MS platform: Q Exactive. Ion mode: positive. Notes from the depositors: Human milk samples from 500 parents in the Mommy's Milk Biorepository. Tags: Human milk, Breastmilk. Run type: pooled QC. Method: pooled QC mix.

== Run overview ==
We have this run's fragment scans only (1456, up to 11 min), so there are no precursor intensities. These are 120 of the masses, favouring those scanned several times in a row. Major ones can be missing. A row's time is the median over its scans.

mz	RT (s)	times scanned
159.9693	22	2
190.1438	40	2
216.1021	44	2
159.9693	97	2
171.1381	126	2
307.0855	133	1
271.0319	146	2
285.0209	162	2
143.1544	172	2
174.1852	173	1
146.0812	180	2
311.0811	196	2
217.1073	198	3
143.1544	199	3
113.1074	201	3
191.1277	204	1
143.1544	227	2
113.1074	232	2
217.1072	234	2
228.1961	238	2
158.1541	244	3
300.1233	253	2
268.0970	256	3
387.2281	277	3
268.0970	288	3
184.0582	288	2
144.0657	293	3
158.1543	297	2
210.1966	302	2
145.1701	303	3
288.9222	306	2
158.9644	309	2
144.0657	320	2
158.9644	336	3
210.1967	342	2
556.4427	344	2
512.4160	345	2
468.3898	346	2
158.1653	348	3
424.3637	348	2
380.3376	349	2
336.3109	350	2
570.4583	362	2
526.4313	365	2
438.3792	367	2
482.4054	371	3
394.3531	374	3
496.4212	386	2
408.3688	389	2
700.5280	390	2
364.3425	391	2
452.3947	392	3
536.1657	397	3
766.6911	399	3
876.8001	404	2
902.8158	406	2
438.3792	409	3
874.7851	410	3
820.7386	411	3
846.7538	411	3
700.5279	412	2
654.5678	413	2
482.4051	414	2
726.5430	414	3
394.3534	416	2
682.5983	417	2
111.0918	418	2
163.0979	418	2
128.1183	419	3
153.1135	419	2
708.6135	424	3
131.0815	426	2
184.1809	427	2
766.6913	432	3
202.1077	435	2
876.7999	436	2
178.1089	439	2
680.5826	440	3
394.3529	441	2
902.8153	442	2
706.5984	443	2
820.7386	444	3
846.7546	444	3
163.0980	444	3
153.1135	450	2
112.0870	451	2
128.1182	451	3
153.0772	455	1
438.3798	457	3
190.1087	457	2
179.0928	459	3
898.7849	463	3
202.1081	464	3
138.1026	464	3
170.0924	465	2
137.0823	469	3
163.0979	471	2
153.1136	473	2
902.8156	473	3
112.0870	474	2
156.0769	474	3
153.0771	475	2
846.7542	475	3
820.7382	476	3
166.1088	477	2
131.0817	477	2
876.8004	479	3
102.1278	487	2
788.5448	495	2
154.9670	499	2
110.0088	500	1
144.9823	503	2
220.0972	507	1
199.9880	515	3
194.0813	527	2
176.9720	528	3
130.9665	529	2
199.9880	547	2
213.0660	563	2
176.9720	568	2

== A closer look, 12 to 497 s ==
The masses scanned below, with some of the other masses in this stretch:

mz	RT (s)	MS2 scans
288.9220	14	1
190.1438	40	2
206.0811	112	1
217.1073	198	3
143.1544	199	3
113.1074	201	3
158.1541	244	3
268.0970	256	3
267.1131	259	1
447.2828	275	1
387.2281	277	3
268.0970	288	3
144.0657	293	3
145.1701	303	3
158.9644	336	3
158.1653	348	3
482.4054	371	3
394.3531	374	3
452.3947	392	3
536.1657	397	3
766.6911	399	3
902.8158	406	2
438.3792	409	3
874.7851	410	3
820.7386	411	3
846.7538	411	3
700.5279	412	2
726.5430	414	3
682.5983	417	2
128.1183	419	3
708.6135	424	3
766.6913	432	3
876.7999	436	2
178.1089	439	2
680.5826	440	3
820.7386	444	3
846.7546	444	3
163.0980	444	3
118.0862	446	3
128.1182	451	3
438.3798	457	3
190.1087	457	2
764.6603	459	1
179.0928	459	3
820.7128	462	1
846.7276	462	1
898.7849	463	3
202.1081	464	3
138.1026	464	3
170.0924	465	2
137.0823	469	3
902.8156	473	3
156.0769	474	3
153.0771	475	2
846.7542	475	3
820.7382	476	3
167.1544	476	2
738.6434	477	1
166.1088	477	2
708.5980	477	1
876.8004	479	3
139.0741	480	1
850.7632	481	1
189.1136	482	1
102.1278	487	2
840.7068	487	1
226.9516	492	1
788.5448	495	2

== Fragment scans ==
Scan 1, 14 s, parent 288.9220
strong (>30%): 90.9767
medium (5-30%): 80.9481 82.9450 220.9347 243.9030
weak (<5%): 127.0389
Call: Likely inorganic or metal-containing ion.

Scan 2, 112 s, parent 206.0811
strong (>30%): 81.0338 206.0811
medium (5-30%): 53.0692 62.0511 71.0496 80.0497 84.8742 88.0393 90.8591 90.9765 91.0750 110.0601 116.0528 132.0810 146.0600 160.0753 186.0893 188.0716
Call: Likely formula C11H11NO3 ([M+H]+, ion C11H12NO3+).
Peaks: 71.0496 C4H7O+; 80.0497 C5H6N+; 81.0338 C5H5O+; 88.0393 C3H6NO2+; 110.0601 C6H8NO+ loss of C5H4O2; 132.0810 C9H10N+ loss of C2H2O3; 146.0600 C9H8NO+ loss of C2H4O2; 160.0753 C10H10NO+ loss of CH2O2; 188.0716 C11H10NO2+ loss of H2O; 206.0811 C11H12NO3+ precursor

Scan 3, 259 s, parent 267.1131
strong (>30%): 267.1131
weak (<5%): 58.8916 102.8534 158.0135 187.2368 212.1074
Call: Best ion formula, uncertain: C16H15N2O2+.

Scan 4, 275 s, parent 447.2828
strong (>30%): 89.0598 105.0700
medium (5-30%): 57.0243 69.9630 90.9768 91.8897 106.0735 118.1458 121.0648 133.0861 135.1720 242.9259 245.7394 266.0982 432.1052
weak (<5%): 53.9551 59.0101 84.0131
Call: By mass alone: 133.0861 C6H13O3+, 121.0648 C8H9O+, 105.0700 C8H9+, 89.0598 C4H9O2+. Commonly read as 133.0861 (polyethylene glycol unit), 89.0598 (polyethylene glycol unit), though other structures fit.

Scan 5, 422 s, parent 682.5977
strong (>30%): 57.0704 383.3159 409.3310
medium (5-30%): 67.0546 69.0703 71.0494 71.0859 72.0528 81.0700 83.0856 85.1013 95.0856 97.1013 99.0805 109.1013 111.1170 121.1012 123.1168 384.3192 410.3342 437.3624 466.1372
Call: Likely formula C41H76O6 ([M+NH4]+, ion C41H80NO6+). Class: Glycerolipids.
Peaks: 57.0704 C4H9+; 67.0546 C5H7+; 69.0703 C5H9+; 71.0494 C4H7O+; 71.0859 C5H11+; 81.0700 C6H9+; 83.0856 C6H11+; 85.1013 C6H13+; 95.0856 C7H11+; 97.1013 C7H13+; 99.0805 C6H11O+; 109.1013 C8H13+; 111.1170 C8H15+; 121.1012 C9H13+; 123.1168 C9H15+; 383.3159 C23H43O4+; 409.3310 C25H45O4+; 437.3624 C27H49O4+

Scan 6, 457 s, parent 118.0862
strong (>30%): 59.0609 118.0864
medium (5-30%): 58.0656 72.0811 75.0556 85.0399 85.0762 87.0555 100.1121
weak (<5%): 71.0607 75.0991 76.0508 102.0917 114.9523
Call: Composition C5H12NO2+; not identified further.

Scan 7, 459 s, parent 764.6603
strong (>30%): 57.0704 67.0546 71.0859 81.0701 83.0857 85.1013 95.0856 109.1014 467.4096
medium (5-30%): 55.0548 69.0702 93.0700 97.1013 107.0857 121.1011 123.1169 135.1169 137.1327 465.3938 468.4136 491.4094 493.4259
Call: By mass alone: 137.1327 C10H17+, 135.1169 C10H15+, 123.1169 C9H15+, 121.1011 C9H13+, 109.1014 C8H13+, 107.0857 C8H11+, 97.1013 C7H13+, 95.0856 C7H11+, 93.0700 C7H9+, 85.1013 C6H13+, 83.0857 C6H11+, 81.0701 C6H9+, 71.0859 C5H11+, 69.0702 C5H9+, 67.0546 C5H7+, 57.0704 C4H9+.

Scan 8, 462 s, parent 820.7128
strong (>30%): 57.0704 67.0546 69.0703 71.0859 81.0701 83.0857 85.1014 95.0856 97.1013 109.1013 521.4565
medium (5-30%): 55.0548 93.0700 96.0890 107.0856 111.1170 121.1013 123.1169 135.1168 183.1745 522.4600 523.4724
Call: By mass alone: 135.1168 C10H15+, 123.1169 C9H15+, 121.1013 C9H13+, 111.1170 C8H15+, 109.1013 C8H13+, 107.0856 C8H11+, 97.1013 C7H13+, 95.0856 C7H11+, 93.0700 C7H9+, 85.1014 C6H13+, 83.0857 C6H11+, 81.0701 C6H9+, 71.0859 C5H11+, 69.0703 C5H9+, 67.0546 C5H7+.

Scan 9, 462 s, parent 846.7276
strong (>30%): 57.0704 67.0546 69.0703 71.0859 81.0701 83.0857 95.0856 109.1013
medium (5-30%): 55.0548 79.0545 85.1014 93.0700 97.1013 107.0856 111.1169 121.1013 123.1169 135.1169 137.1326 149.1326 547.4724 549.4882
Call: By mass alone: 149.1326 C11H17+, 137.1326 C10H17+, 135.1169 C10H15+, 123.1169 C9H15+, 121.1013 C9H13+, 111.1169 C8H15+, 109.1013 C8H13+, 107.0856 C8H11+, 97.1013 C7H13+, 95.0856 C7H11+, 93.0700 C7H9+, 85.1014 C6H13+, 83.0857 C6H11+, 81.0701 C6H9+, 79.0545 C6H7+, 71.0859 C5H11+, 69.0703 C5H9+, 67.0546 C5H7+, 57.0704 C4H9+.

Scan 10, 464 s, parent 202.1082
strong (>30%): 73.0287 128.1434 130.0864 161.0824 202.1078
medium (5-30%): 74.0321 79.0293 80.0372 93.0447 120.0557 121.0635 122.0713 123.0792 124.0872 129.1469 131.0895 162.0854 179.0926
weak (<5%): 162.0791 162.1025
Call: Best ion formula, uncertain: C9H16NO4+. This scan alone may not settle the call.

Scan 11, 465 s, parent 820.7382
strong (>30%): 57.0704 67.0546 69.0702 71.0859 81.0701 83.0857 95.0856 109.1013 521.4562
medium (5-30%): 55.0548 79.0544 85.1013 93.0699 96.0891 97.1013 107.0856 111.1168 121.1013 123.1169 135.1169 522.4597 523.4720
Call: Likely formula C51H94O6 ([M+NH4]+, ion C51H98NO6+).
Peaks: 55.0548 C4H7+; 57.0704 C4H9+; 67.0546 C5H7+; 69.0702 C5H9+; 71.0859 C5H11+; 79.0544 C6H7+; 81.0701 C6H9+; 83.0857 C6H11+; 85.1013 C6H13+; 93.0699 C7H9+; 95.0856 C7H11+; 97.1013 C7H13+; 107.0856 C8H11+; 109.1013 C8H13+; 111.1168 C8H15+; 121.1013 C9H13+; 123.1169 C9H15+; 135.1169 C10H15+; 521.4562 C33H61O4+; 523.4720 C33H63O4+

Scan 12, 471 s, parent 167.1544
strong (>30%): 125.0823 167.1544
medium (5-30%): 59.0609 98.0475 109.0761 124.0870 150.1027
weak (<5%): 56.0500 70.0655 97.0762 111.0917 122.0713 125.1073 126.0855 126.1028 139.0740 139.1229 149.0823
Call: Best ion formula, uncertain: C10H19N2+. This ion alone may not settle the call.

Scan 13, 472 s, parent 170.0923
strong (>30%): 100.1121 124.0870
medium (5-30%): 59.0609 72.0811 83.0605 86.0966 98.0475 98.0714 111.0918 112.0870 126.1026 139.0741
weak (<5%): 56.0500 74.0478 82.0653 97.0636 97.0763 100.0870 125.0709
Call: Likely formula C7H11N3O2 ([M+H]+, ion C7H12N3O2+).
Peaks: 56.0500 C3H6N+; 59.0609 C2H7N2+; 72.0811 C4H10N+ loss of C3H2N2O2; 82.0653 C5H8N+ loss of C2H4N2O2; 83.0605 C4H7N2+ loss of C3H5NO2; 86.0966 C5H12N+ loss of C2N2O2; 97.0763 C5H9N2+ loss of C2H3NO2; 98.0714 C4H8N3+ loss of C3H4O2; 100.0870 C4H10N3+ loss of C3H2O2; 111.0918 C6H11N2+ loss of CHNO2; 112.0870 C5H10N3+ loss of C2H2O2; 124.0870 C6H10N3+ loss of CH2O2; 125.0709 C6H9N2O+ loss of CH3NO; 126.1026 C6H12N3+ loss of CO2; 139.0741 C6H9N3O+•

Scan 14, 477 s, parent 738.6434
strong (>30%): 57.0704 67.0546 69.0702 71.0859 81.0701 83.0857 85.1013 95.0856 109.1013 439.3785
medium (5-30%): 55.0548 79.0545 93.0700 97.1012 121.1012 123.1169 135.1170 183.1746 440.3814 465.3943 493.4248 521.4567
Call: By mass alone: 135.1170 C10H15+, 123.1169 C9H15+, 121.1012 C9H13+, 109.1013 C8H13+, 97.1012 C7H13+, 95.0856 C7H11+, 93.0700 C7H9+, 85.1013 C6H13+, 83.0857 C6H11+, 81.0701 C6H9+, 79.0545 C6H7+, 71.0859 C5H11+, 69.0702 C5H9+, 67.0546 C5H7+, 57.0704 C4H9+.

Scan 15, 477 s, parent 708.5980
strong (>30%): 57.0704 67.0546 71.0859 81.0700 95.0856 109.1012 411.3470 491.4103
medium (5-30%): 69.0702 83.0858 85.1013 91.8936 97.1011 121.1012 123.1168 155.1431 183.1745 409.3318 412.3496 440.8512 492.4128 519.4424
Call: By mass alone: 155.1431 C10H19O+, 123.1168 C9H15+, 121.1012 C9H13+, 109.1012 C8H13+, 97.1011 C7H13+, 95.0856 C7H11+, 85.1013 C6H13+, 83.0858 C6H11+, 81.0700 C6H9+, 71.0859 C5H11+, 69.0702 C5H9+, 67.0546 C5H7+, 57.0704 C4H9+.

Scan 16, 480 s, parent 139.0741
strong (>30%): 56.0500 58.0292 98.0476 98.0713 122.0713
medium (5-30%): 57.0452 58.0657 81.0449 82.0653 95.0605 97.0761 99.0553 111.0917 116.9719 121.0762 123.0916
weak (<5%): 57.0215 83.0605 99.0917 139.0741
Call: By mass alone: 122.0713 C6H8N3+, 99.0553 C4H7N2O+, 98.0713 C4H8N3+, 97.0761 C5H9N2+, 95.0605 C5H7N2+, 82.0653 C5H8N+, 81.0449 C4H5N2+.

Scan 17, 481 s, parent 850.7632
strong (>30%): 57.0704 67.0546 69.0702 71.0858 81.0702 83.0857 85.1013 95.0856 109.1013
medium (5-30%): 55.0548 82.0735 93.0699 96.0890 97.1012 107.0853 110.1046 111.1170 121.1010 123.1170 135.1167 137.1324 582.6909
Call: By mass alone: 137.1324 C10H17+, 135.1167 C10H15+, 123.1170 C9H15+, 121.1010 C9H13+, 111.1170 C8H15+, 109.1013 C8H13+, 107.0853 C8H11+, 97.1012 C7H13+, 95.0856 C7H11+, 93.0699 C7H9+, 85.1013 C6H13+, 83.0857 C6H11+, 81.0702 C6H9+, 71.0858 C5H11+, 69.0702 C5H9+, 67.0546 C5H7+.

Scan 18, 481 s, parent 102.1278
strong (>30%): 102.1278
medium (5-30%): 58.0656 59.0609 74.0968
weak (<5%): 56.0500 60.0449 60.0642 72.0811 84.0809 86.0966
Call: Tentatively Triethylamine, CCN(CC)CC (C6H15N, [M+H]+). Class: Organonitrogen compounds.
Peaks: 58.0656 C3H8N+ loss of C3H8; 72.0811 C4H10N+ loss of C2H6; 74.0968 C4H12N+ loss of C2H4; 86.0966 C5H12N+ loss of CH4; 102.1278 C6H16N+ precursor
Chance of each structure for C6H15N [M+H]+: 0.58 Triethylamine, CCN(CC)CC; 0.04 N,N-dimethylbutylamine, CCCCN(C)C; 0.03 hexylamine, CCCCCCN; 0.35 not listed

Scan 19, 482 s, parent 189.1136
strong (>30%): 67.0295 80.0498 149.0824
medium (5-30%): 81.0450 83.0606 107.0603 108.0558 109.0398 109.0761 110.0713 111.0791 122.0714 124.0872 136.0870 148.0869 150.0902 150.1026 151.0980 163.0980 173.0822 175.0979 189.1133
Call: Composition C10H13N4+; not identified further. This scan alone may not settle the call.
Peaks: 67.0295 C3H3N2+; 80.0498 C5H6N+; 81.0450 C4H5N2+; 83.0606 C4H7N2+; 107.0603 C6H7N2+ loss of C4H6N2; 108.0558 C5H6N3+ loss of C5H7N; 109.0761 C6H9N2+ loss of C4H4N2; 110.0713 C5H8N3+ loss of C5H5N; 122.0714 C6H8N3+ loss of C4H5N; 124.0872 C6H10N3+ loss of C4H3N; 136.0870 C7H10N3+ loss of C3H3N; 148.0869 C8H10N3+ loss of C2H3N; 149.0824 C7H9N4+ loss of C3H4; 150.0902 C7H10N4+•; 150.1026 C8H12N3+ loss of C2HN; 151.0980 C7H11N4+ loss of C3H2; 163.0980 C8H11N4+ loss of C2H2; 173.0822 C9H9N4+ loss of CH4; 175.0979 C9H11N4+ loss of CH2; 189.1133 C10H13N4+ precursor

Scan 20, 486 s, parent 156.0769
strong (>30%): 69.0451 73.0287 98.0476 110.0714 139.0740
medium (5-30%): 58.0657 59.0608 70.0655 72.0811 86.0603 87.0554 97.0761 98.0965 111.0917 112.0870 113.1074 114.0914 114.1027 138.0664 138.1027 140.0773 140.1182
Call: Likely histidine, NC(Cc1c[nH]cn1)C(=O)O (C6H9N3O2, [M+H]+).
Peaks: 58.0657 C3H8N+ loss of C3H2N2O2; 59.0608 C2H7N2+ loss of C4H3NO2; 69.0451 C3H5N2+ loss of C3H5NO2; 70.0655 C4H8N+ loss of C2H2N2O2; 72.0811 C4H10N+ loss of C2N2O2; 73.0287 C3H5O2+ loss of C3H5N3; 86.0603 C4H8NO+ loss of C2H2N2O; 87.0554 C3H7N2O+ loss of C3H3NO; 97.0761 C5H9N2+ loss of CHNO2; 110.0714 C5H8N3+ histidine immonium; 112.0870 C5H10N3+ loss of CO2; 138.0664 C6H8N3O+ loss of H2O; 139.0740 C6H9N3O+•
Chance of each structure for C6H9N3O2 [M+H]+: 0.75 histidine, NC(Cc1c[nH]cn1)C(=O)O; 0.25 not listed

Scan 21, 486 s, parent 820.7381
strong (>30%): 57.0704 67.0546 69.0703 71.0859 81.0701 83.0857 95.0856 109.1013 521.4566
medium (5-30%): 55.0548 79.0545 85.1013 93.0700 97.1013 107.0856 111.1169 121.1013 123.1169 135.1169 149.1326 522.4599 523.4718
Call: Likely formula C51H94O6 ([M+NH4]+, ion C51H98NO6+).
Peaks: 55.0548 C4H7+; 57.0704 C4H9+; 67.0546 C5H7+; 69.0703 C5H9+; 71.0859 C5H11+; 79.0545 C6H7+; 81.0701 C6H9+; 83.0857 C6H11+; 85.1013 C6H13+; 93.0700 C7H9+; 95.0856 C7H11+; 97.1013 C7H13+; 107.0856 C8H11+; 109.1013 C8H13+; 111.1169 C8H15+; 121.1013 C9H13+; 123.1169 C9H15+; 135.1169 C10H15+; 149.1326 C11H17+; 521.4566 C33H61O4+; 523.4718 C33H63O4+

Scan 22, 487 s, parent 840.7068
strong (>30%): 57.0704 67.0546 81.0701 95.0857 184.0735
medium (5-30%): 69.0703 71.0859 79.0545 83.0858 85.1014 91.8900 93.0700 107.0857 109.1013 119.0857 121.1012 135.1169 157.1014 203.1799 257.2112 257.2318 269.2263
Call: By mass alone: 157.1014 C12H13+, 135.1169 C10H15+, 121.1012 C9H13+, 119.0857 C9H11+, 109.1013 C8H13+, 107.0857 C8H11+, 95.0857 C7H11+, 93.0700 C7H9+, 85.1014 C6H13+, 83.0858 C6H11+, 81.0701 C6H9+, 79.0545 C6H7+, 71.0859 C5H11+, 69.0703 C5H9+, 67.0546 C5H7+, 57.0704 C4H9+.

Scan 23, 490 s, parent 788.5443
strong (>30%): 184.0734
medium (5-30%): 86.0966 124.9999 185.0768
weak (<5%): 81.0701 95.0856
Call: Likely the lipid PS 36:2 (C42H78NO10P, [M+H]+).
Peaks: 81.0701 C6H9+; 86.0966 C5H12N+; 95.0856 C7H11+; 124.9999 C2H6O4P+; 184.0734 C5H15NO4P+

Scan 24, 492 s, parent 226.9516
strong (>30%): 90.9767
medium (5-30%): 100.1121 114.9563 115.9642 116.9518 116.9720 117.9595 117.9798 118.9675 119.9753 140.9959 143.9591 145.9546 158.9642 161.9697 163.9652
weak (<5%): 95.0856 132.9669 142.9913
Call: Likely salt cluster ion.

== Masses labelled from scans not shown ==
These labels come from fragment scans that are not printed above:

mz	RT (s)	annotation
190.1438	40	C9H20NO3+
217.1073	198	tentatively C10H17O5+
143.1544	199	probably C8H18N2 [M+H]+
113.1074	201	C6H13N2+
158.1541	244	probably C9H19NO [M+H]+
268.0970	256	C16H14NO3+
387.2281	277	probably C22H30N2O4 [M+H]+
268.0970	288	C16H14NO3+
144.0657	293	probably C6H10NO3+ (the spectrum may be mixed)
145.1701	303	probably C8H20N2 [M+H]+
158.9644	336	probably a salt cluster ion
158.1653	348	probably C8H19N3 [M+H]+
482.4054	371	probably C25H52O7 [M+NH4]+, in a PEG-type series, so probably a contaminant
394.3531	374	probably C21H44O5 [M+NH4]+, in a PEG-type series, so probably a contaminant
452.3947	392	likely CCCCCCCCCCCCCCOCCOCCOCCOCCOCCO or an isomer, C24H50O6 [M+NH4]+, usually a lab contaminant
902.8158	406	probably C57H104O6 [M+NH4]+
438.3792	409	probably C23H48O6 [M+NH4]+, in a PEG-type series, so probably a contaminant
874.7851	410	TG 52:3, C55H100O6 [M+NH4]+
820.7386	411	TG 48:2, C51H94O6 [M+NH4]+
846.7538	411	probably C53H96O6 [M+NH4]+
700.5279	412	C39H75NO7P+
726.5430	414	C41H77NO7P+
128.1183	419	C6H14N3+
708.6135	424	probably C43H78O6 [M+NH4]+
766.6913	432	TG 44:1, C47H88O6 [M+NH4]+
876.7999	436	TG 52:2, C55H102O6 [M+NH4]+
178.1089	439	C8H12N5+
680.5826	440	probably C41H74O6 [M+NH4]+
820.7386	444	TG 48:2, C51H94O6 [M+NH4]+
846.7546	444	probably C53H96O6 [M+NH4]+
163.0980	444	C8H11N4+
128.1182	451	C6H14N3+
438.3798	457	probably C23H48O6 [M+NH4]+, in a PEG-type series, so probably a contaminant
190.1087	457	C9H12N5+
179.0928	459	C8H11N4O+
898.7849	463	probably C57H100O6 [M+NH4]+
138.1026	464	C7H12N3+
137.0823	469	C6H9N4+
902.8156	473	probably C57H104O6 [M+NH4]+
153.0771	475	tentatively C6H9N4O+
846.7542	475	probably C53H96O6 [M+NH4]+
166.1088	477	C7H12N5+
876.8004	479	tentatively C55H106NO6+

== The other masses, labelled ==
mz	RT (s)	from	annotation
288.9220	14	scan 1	probably an inorganic or metal-containing ion
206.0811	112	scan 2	probably C11H11NO3 [M+H]+
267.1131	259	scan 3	tentatively C16H15N2O2+
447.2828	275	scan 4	unassigned
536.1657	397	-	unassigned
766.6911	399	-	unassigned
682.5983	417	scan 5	probably C41H76O6 [M+NH4]+
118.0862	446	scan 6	probably C5H12NO2+
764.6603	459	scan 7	unassigned
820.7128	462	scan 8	unassigned
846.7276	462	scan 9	unassigned
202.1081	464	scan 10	tentatively C9H16NO4+
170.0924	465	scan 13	probably C7H11N3O2 [M+H]+
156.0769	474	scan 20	likely histidine, C6H9N3O2 [M+H]+
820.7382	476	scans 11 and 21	probably C51H94O6 [M+NH4]+
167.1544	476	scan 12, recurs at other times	tentatively C10H19N2+ (perhaps background, or a peak's tail)
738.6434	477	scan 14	unassigned
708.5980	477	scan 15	unassigned
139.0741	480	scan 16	unassigned
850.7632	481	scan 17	unassigned
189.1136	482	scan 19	probably C10H13N4+
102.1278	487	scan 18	tentatively Triethylamine, C6H15N [M+H]+, usually a lab contaminant
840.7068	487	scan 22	unassigned
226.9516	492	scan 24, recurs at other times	probably a salt cluster ion (perhaps background, or a peak's tail)
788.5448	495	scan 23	likely PS 36:2, C42H78NO10P [M+H]+